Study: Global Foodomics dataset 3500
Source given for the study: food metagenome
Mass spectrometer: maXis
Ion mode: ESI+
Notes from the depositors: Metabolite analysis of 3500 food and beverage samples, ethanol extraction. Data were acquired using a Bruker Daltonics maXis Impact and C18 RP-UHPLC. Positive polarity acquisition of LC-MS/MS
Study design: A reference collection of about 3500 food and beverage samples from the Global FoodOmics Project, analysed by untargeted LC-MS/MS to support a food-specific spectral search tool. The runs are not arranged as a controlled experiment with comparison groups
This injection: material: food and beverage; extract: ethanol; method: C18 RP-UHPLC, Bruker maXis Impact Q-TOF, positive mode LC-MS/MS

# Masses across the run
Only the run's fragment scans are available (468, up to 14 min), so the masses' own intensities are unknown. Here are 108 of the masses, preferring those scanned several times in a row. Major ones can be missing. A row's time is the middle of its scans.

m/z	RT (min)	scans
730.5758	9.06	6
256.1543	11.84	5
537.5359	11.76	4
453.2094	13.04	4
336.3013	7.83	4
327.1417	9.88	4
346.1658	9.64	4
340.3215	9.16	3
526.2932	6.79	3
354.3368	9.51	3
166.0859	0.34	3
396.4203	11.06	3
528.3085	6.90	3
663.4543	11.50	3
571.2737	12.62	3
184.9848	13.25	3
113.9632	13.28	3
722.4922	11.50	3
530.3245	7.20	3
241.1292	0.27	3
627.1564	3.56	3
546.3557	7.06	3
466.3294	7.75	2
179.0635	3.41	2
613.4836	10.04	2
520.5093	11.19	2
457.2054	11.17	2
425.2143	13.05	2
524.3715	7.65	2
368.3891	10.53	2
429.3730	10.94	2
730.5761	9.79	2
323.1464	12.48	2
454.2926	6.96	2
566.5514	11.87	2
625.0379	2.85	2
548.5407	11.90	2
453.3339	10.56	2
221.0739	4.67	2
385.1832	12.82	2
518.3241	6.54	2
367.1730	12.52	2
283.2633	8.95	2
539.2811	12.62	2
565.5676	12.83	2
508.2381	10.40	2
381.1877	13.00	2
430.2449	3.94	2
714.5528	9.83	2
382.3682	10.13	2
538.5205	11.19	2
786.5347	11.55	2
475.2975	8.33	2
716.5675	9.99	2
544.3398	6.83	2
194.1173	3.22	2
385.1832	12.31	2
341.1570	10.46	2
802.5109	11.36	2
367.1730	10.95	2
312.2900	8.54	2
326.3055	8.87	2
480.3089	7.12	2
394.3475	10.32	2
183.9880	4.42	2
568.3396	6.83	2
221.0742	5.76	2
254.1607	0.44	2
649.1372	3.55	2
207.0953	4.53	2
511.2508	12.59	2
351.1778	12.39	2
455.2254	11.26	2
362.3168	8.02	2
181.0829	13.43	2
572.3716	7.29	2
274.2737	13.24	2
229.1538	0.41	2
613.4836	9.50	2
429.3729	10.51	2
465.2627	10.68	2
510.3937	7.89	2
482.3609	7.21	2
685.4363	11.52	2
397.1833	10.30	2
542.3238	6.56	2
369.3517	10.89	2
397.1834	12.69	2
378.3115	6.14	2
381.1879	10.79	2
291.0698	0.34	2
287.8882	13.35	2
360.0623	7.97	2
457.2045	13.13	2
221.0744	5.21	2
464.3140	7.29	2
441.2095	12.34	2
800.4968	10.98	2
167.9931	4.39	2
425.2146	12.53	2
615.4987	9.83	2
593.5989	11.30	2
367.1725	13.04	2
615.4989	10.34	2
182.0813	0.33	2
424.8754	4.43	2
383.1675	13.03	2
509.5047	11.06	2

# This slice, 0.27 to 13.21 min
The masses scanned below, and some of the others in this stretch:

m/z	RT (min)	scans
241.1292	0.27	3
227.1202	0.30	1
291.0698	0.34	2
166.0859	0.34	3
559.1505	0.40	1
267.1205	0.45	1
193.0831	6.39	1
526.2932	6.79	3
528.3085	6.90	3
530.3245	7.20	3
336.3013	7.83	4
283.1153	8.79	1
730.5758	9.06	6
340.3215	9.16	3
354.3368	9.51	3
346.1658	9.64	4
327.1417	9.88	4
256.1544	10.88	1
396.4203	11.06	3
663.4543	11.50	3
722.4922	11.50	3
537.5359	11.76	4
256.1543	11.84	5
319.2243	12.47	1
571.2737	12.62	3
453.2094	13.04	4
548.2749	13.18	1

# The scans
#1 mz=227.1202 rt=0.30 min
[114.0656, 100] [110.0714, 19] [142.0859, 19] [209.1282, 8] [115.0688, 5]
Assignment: Possibly a dimer of the ion at 114.0656. By mass alone: 114.0656 C4H8N3O+. No confident formula. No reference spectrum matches.

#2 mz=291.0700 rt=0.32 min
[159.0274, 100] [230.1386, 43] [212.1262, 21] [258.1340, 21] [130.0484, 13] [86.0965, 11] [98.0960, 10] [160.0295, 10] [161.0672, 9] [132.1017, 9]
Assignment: Likely Inosine, O=c1nc[nH]c2c1ncn2C1OC(CO)C(O)C1O (C10H12N4O5, [M+Na]+).
Annotated peaks:
  161.0672: C4H9N4O3+ (loss of C6H3NaO2)
  159.0274: C5H4N4NaO+ (loss of C5H8O4)
Chance of each structure for C10H12N4O5 [M+Na]+:
  Inosine, O=c1nc[nH]c2c1ncn2C1OC(CO)C(O)C1O 0.74
  something else 0.26

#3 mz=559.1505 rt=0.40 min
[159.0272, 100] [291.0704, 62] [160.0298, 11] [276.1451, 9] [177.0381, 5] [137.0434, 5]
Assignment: Comes out with scan 2, and the two masses fit one molecule, C10H12N4O5, as [M+Na]+ there and [2M+Na]+ here. The ion is then C20H24N8NaO10+.
Annotated peaks:
  276.1451: C13H18N5O2+
  159.0272: C5H4N4NaO+

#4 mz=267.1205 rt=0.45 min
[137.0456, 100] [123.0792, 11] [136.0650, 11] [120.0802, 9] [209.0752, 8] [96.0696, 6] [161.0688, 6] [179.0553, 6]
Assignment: The ion is C12H20NaO5+. Another ion of the same compound would help confirm this.

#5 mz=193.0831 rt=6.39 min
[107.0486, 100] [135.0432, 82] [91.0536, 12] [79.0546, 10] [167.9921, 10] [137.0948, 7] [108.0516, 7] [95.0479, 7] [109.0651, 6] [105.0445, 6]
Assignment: By mass alone: 109.0651 C7H9O+, 79.0546 C6H7+. No confident formula. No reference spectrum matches.

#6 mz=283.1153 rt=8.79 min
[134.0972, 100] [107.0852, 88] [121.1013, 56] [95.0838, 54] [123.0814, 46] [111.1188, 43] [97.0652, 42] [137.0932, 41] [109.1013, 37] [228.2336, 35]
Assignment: Tentative composition C12H20NaO6+.

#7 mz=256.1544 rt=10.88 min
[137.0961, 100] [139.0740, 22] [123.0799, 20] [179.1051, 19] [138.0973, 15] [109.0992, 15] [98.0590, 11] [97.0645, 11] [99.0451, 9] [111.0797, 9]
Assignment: Tentative composition C13H22NO4+. Another ion of the same compound would help confirm this.
Annotated peaks:
  137.0961: C9H13O+ (loss of C4H9NO3)
  123.0799: C8H11O+ (loss of C5H11NO3)
  111.0797: C7H11O+ (loss of C6H11NO3)
  97.0645: C6H9O+ (loss of C7H13NO3)

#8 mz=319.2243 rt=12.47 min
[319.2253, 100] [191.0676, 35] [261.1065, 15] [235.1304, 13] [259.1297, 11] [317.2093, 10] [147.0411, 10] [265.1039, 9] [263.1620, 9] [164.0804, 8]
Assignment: Precursor loses C4H8 to 263.1620. No confident formula. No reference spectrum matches.

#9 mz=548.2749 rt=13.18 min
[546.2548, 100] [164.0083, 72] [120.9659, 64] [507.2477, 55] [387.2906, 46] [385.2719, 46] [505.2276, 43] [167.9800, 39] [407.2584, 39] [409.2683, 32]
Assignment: Tentative composition C27H44NNaO7P+.

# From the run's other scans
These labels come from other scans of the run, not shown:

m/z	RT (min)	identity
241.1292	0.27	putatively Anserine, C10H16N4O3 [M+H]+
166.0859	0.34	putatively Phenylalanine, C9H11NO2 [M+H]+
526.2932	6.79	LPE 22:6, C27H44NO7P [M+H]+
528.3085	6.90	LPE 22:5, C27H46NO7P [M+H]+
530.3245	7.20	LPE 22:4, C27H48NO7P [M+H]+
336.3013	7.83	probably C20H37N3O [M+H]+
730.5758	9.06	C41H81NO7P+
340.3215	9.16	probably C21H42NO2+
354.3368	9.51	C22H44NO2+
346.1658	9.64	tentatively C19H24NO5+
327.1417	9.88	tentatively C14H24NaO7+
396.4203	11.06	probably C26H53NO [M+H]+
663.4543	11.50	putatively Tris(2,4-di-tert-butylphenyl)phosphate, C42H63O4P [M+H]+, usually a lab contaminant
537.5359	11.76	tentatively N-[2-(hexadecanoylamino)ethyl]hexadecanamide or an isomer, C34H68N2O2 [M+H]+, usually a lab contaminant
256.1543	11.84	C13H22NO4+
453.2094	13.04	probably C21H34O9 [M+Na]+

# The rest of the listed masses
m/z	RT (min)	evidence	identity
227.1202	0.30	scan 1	unlabelled
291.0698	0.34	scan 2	likely Inosine, C10H12N4O5 [M+Na]+
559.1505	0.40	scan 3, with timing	probably [2M+Na]+ of the molecule that gives 291.0698 (likely Inosine)
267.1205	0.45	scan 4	probably C12H20NaO5+
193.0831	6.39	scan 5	unlabelled
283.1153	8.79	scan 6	tentatively C12H20NaO6+
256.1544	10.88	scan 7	tentatively C13H22NO4+
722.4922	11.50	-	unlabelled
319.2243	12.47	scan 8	unlabelled
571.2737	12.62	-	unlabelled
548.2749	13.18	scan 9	tentatively C27H44NNaO7P+

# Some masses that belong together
- At 0.34 min, 2 masses probably come from one molecule, likely Inosine (C10H12N4O5): 291.0698 [M+Na]+ and 559.1505 [2M+Na]+.